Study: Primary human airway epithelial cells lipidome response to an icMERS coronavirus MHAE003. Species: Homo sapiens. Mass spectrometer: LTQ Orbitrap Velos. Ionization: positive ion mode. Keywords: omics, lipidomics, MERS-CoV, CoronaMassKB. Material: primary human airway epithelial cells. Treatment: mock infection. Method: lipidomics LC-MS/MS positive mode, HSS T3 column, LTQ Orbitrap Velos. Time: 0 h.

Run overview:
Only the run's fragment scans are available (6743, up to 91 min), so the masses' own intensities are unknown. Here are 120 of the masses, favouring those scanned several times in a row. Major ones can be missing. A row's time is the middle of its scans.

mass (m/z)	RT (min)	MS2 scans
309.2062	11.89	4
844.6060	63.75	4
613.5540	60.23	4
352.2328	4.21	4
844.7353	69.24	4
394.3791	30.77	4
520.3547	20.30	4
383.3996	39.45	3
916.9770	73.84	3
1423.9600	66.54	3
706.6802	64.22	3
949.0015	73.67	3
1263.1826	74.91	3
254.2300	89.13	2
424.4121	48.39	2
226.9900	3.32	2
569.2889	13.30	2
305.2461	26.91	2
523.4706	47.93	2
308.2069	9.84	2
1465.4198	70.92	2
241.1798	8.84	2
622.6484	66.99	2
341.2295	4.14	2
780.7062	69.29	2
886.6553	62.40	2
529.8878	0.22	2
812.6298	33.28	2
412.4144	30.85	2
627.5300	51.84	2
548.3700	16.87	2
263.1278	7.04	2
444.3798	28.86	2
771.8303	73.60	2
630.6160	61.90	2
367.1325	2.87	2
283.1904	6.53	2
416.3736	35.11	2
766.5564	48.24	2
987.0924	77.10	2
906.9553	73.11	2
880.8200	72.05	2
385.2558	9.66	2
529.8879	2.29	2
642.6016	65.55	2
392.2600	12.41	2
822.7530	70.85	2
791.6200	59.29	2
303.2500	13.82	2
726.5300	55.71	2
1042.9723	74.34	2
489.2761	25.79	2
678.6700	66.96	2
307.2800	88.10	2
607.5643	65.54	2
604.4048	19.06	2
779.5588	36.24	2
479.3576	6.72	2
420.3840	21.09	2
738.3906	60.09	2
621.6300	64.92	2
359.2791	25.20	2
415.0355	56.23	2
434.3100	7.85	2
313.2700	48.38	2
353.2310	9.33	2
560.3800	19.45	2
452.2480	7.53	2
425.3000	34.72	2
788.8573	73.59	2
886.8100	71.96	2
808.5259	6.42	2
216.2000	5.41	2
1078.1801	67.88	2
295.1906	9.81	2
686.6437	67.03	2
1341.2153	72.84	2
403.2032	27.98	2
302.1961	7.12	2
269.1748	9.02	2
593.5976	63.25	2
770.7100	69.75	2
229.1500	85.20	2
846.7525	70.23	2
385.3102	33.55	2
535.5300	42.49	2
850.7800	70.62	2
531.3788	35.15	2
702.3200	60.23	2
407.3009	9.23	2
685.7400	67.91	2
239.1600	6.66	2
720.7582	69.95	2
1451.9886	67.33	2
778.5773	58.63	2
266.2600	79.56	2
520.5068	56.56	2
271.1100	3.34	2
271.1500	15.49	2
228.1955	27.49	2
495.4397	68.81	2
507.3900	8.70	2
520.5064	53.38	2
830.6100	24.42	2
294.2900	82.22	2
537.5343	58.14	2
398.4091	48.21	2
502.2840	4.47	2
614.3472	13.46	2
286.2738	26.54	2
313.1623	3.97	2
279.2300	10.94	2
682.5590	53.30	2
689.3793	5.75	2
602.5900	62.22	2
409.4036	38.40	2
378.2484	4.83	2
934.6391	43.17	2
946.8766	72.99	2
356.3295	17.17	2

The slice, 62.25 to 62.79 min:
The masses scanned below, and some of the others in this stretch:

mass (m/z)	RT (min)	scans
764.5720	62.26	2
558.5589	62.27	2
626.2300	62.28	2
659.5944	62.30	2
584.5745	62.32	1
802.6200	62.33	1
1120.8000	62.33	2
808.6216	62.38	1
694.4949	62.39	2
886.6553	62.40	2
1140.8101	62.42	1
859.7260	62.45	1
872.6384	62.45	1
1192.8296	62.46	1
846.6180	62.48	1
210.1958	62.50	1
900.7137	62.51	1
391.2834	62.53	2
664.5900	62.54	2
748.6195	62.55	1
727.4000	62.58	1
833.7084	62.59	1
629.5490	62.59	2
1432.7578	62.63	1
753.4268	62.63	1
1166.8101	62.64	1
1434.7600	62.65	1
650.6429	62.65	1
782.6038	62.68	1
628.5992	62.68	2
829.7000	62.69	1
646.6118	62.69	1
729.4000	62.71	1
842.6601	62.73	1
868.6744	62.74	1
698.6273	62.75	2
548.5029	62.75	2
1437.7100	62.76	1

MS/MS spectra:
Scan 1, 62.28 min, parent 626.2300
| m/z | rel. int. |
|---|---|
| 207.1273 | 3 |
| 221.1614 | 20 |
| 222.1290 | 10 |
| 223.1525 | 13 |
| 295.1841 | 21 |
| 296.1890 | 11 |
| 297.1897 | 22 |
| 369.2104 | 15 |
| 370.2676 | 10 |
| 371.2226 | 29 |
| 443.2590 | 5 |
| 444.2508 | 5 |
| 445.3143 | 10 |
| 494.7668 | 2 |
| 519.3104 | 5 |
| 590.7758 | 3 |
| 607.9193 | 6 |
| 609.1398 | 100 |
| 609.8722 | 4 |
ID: Likely siloxane background ion. This scan alone may not settle the call.

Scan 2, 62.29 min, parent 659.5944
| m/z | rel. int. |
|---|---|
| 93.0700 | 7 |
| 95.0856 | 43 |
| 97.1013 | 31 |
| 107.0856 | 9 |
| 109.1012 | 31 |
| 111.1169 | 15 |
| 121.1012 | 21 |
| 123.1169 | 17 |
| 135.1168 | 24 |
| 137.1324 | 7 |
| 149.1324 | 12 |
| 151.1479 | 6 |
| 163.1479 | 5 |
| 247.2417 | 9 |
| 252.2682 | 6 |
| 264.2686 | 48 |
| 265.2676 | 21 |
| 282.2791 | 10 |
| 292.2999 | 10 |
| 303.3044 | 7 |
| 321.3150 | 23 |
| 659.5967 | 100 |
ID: Tentative composition C43H79O4+. Class: Glycerolipids. This scan alone may not settle the call.
Peak formulas, by exact mass: 93.0700: C7H9+ | 95.0856: C7H11+ | 97.1013: C7H13+ | 107.0856: C8H11+ | 109.1012: C8H13+ | 111.1169: C8H15+ | 121.1012: C9H13+ | 123.1169: C9H15+ | 135.1168: C10H15+ | 137.1324: C10H17+ | 149.1324: C11H17+ | 151.1479: C11H19+ | 163.1479: C12H19+ | 247.2417: C18H31+ | 303.3044: C22H39+ | 321.3150: C22H41O+ | 659.5967: precursor

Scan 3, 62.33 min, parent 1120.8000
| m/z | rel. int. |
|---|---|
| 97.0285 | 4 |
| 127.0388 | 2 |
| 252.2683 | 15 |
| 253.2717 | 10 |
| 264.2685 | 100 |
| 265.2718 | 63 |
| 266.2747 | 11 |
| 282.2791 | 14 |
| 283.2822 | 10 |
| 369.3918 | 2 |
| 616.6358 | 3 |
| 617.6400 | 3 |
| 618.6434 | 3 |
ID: [M+H-H2O]+ of C60H113NO18; a weak lead is CCCCCCCCCCCCCC=CC(O)C(COC1OC(CO)C(OC2OC(CO)C(OC3OC(CO)C(O)C(O)C3O)C(O)C2O)C(O)C1O)NC(=O)CCCCCCCCCCCCCCCCCCCCCCC or something close to it. Class: Sphingolipids. The selected precursor is its M+2 isotope peak.

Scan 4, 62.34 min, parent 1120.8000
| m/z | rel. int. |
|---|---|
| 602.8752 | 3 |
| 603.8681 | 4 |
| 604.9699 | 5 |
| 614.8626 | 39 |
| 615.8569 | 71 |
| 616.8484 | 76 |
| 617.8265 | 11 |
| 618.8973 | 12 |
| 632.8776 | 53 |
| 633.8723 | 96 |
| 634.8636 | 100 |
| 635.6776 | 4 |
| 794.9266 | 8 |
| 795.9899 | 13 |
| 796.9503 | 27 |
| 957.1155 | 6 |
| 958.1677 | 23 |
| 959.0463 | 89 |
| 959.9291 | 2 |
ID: Tentative composition C60H112NO17+. The selected precursor is its M+2 isotope peak.

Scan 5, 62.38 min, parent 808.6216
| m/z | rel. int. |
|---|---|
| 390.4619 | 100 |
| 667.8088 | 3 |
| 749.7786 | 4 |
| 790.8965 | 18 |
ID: Tentative composition C47H87NO7P+. This scan alone may not settle the call. Some main peaks are unassigned, so the spectrum may be mixed.

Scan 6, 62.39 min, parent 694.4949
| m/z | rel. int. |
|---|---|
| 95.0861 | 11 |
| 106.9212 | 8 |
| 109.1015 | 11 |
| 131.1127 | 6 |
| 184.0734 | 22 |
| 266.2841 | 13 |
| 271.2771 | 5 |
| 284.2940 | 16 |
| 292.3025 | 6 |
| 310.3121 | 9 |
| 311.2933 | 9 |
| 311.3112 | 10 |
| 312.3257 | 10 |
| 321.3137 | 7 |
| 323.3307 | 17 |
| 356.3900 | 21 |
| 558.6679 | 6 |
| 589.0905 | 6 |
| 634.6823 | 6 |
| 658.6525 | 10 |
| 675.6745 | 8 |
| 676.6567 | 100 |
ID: Fragments with one fitting formula: 109.1015 C8H13+, 95.0861 C7H11+.

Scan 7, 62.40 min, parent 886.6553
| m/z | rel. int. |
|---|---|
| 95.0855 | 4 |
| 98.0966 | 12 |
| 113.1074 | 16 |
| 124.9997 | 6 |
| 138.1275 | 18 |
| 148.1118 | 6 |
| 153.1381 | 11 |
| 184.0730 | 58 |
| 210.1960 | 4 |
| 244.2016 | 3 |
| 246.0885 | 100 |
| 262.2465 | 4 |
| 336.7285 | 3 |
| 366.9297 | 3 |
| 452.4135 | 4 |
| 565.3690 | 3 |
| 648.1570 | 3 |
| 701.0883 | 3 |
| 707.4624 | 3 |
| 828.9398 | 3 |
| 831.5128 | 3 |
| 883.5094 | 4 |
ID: Fragments with one fitting formula: 153.1381 C9H17N2+, 148.1118 C10H14N+, 138.1275 C9H16N+, 113.1074 C6H13N2+, 98.0966 C6H12N+.

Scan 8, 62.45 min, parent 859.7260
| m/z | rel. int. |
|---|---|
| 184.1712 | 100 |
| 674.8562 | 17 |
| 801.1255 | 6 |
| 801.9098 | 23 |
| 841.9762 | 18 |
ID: Tentative composition C49H100N2O7P+. This scan alone may not settle the call.

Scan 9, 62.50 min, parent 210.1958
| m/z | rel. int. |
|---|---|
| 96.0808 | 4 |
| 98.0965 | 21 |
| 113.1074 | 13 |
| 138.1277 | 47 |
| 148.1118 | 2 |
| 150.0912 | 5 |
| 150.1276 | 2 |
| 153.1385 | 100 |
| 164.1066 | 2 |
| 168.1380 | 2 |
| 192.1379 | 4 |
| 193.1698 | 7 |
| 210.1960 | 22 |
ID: Likely formula C12H23N3 ([M+H]+, ion C12H24N3+).
Peak formulas, by exact mass: 96.0808: C6H10N+ | 98.0965: C6H12N+ | 113.1074: C6H13N2+ loss of C6H11N | 138.1277: C9H16N+ loss of C3H8N2 | 153.1385: C9H17N2+ loss of C3H7N | 193.1698: C12H21N2+ loss of NH3 | 210.1960: precursor

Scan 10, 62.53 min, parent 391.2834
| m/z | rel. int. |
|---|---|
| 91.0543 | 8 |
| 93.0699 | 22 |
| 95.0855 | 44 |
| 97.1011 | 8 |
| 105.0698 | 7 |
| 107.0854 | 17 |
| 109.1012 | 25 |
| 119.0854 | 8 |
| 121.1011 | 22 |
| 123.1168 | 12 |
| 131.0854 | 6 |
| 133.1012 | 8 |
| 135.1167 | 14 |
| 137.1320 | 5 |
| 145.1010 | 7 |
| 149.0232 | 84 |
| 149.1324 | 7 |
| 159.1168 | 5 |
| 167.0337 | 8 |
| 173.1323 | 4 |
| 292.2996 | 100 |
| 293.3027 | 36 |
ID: Likely formula C24H38O4 ([M+H]+, ion C24H39O4+).
Peak formulas, by exact mass: 91.0543: C7H7+ | 93.0699: C7H9+ | 95.0855: C7H11+ | 97.1011: C7H13+ | 105.0698: C8H9+ | 107.0854: C8H11+ | 109.1012: C8H13+ | 119.0854: C9H11+ | 121.1011: C9H13+ | 123.1168: C9H15+ | 131.0854: C10H11+ | 133.1012: C10H13+ | 135.1167: C10H15+ | 137.1320: C10H17+ | 145.1010: C11H13+ | 149.0232: C8H5O3+ | 149.1324: C11H17+ | 159.1168: C12H15+ | 167.0337: C8H7O4+

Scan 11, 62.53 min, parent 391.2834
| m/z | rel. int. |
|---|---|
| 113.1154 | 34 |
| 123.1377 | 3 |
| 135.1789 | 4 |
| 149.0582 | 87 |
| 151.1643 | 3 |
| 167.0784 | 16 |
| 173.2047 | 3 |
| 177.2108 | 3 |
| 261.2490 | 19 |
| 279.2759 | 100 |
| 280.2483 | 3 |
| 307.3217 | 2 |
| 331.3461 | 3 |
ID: Tentative composition C24H39O4+. This scan alone may not settle the call.

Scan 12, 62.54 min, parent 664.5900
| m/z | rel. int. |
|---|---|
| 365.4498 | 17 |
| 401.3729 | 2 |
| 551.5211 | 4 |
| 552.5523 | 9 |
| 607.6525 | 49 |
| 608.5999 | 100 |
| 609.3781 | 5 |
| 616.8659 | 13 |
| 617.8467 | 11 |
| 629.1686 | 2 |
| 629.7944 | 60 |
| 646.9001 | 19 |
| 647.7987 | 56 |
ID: Likely inorganic or metal-containing ion.

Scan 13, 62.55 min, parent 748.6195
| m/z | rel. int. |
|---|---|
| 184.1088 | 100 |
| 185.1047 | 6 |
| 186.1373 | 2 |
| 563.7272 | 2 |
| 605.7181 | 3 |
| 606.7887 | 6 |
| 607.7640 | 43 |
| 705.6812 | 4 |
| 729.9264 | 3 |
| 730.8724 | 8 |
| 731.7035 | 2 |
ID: A weak lead: PC O-34:0, C42H86NO7P, [M+H]+.
Peak formulas, by exact mass: 184.1088: C6H19NO3P+

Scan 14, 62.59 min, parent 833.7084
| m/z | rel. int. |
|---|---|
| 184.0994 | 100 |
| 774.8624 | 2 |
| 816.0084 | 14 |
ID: Tentative composition C47H98N2O7P+. This scan alone may not settle the call.
Peak formulas, by exact mass: 184.0994: C12H12N2+•

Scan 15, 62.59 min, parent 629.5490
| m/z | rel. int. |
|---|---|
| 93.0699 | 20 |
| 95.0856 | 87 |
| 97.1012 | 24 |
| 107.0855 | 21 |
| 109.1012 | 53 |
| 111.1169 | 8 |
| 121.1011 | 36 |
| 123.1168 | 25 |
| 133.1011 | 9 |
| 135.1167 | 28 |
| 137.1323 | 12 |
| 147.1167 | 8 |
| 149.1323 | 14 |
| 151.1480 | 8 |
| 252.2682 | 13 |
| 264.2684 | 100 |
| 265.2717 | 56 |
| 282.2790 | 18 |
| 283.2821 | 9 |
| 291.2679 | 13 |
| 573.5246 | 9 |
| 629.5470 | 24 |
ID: Likely inorganic or metal-containing ion. This scan alone may not settle the call.

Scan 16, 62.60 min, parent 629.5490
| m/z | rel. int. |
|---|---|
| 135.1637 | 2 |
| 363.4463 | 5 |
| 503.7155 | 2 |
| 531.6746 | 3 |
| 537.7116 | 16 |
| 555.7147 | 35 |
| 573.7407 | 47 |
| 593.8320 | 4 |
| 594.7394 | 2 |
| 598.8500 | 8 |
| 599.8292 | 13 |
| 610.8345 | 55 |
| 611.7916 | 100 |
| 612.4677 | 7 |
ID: Likely inorganic or metal-containing ion. This scan alone may not settle the call.

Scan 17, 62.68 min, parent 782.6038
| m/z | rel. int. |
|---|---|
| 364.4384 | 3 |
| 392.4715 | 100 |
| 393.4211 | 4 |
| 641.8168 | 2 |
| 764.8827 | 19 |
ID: Tentative composition C45H85NO7P+. Some main peaks are unassigned, so the spectrum may be mixed.

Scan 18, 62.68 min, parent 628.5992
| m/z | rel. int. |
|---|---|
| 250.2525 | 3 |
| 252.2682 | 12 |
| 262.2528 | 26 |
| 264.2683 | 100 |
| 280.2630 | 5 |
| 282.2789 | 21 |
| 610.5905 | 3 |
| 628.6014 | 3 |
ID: Fragments are those of a ceramide. Mass fits Cer 18:1;O2/24:2, C42H79NO3, as [M+H-H2O]+. Double-bond positions are not determined.
Peak formulas, by exact mass: 252.2682: C17H34N+ | 262.2528: C18H32N+ | 264.2683: C18H34N+ | 280.2630: C18H34NO+ | 282.2789: C18H36NO+ | 628.6014: precursor

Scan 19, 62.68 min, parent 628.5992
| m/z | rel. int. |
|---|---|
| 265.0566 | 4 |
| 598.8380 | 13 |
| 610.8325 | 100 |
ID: Likely inorganic or metal-containing ion.

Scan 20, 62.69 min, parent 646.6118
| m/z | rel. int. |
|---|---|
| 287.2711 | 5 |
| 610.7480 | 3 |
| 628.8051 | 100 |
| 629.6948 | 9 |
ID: The ion is C42H80NO3+. This scan alone may not settle the call. Some main peaks are unassigned, so the spectrum may be mixed.

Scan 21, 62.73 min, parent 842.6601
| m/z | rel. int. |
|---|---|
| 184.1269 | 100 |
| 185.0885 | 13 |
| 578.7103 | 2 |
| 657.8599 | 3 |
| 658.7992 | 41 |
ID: Tentative composition C48H93NO8P+. This scan alone may not settle the call. Some main peaks are unassigned, so the spectrum may be mixed.

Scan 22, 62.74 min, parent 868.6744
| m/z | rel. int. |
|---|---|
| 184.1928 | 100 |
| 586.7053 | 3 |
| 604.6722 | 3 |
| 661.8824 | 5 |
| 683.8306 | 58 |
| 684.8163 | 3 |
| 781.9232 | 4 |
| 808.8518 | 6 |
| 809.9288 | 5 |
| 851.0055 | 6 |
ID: Tentative composition C50H95NO8P+. This scan alone may not settle the call. Some main peaks are unassigned, so the spectrum may be mixed.

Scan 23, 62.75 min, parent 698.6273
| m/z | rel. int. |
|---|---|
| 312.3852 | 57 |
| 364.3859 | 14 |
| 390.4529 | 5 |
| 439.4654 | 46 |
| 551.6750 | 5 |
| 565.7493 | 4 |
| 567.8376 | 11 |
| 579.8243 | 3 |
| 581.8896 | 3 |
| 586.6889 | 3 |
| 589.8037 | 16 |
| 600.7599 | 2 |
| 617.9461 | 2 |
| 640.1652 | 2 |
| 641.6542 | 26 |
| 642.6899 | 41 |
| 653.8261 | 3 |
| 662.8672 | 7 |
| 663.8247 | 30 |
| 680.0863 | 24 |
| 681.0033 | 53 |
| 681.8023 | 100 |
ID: Likely inorganic or metal-containing ion.

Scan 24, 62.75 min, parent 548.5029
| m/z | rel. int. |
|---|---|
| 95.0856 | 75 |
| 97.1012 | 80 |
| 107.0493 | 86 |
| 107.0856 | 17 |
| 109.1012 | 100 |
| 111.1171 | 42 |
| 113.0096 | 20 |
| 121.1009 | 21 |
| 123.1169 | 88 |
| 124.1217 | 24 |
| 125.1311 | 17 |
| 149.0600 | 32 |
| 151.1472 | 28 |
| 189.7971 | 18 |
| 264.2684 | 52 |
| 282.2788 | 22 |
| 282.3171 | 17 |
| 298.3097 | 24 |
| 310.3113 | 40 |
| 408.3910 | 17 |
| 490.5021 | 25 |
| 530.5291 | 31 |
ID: ceramide; Cer 18:1;O2/17:2; C35H65NO3; [M+H]+.
Peak formulas, by exact mass: 95.0856: C7H11+ | 97.1012: C7H13+ | 107.0493: C7H7O+ | 107.0856: C8H11+ | 109.1012: C8H13+ | 111.1171: C8H15+ | 121.1009: C9H13+ | 123.1169: C9H15+ | 149.0600: C9H9O2+ | 151.1472: C11H19+ | 264.2684: C18H34N+ | 282.2788: C18H36NO+ | 282.3171: C19H40N+ | 298.3097: C19H40NO+ | 310.3113: C20H40NO+

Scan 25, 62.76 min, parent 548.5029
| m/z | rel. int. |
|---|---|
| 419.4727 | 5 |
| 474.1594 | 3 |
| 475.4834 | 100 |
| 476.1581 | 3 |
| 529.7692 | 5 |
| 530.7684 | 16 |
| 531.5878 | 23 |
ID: Tentative composition C35H66NO3+. This scan alone may not settle the call.

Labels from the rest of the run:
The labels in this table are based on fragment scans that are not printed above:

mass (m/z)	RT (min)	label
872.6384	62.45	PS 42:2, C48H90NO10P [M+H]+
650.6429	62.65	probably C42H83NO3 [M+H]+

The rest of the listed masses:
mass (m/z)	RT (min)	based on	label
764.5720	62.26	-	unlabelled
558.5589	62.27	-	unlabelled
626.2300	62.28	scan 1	probably a siloxane background ion
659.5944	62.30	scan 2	tentatively C43H79O4+
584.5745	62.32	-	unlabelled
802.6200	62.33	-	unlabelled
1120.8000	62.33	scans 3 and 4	perhaps an isotope peak of C60H112NO17+
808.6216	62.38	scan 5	tentatively C47H87NO7P+ (the spectrum may be mixed)
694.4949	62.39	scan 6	unlabelled
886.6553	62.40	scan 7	unlabelled
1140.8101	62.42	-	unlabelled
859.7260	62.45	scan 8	tentatively C49H100N2O7P+
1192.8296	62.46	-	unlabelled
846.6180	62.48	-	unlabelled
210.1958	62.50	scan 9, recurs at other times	probably C12H23N3 [M+H]+ (perhaps background, or a peak's tail)
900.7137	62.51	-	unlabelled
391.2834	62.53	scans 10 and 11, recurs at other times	probably C24H38O4 [M+H]+ (perhaps background, or a peak's tail)
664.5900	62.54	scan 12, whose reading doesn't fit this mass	unlabelled
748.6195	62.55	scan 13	tentatively PC O-34:0, C42H86NO7P [M+H]+
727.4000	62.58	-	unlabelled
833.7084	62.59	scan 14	tentatively C47H98N2O7P+
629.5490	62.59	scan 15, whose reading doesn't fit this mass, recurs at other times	unlabelled (perhaps background, or a peak's tail)
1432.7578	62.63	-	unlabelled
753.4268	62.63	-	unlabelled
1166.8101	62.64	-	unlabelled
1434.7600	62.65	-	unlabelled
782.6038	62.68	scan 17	tentatively C45H85NO7P+ (the spectrum may be mixed)
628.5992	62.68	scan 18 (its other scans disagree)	Cer 18:1;O2/24:2, C42H79NO3 [M+H-H2O]+
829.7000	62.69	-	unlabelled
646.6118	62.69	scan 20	probably C42H80NO3+ (the spectrum may be mixed)
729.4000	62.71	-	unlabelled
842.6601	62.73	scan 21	tentatively C48H93NO8P+ (the spectrum may be mixed)
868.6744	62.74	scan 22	tentatively C50H95NO8P+ (the spectrum may be mixed)
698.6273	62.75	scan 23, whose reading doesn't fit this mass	unlabelled
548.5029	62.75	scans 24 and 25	Cer 18:1;O2/17:2, C35H65NO3 [M+H]+
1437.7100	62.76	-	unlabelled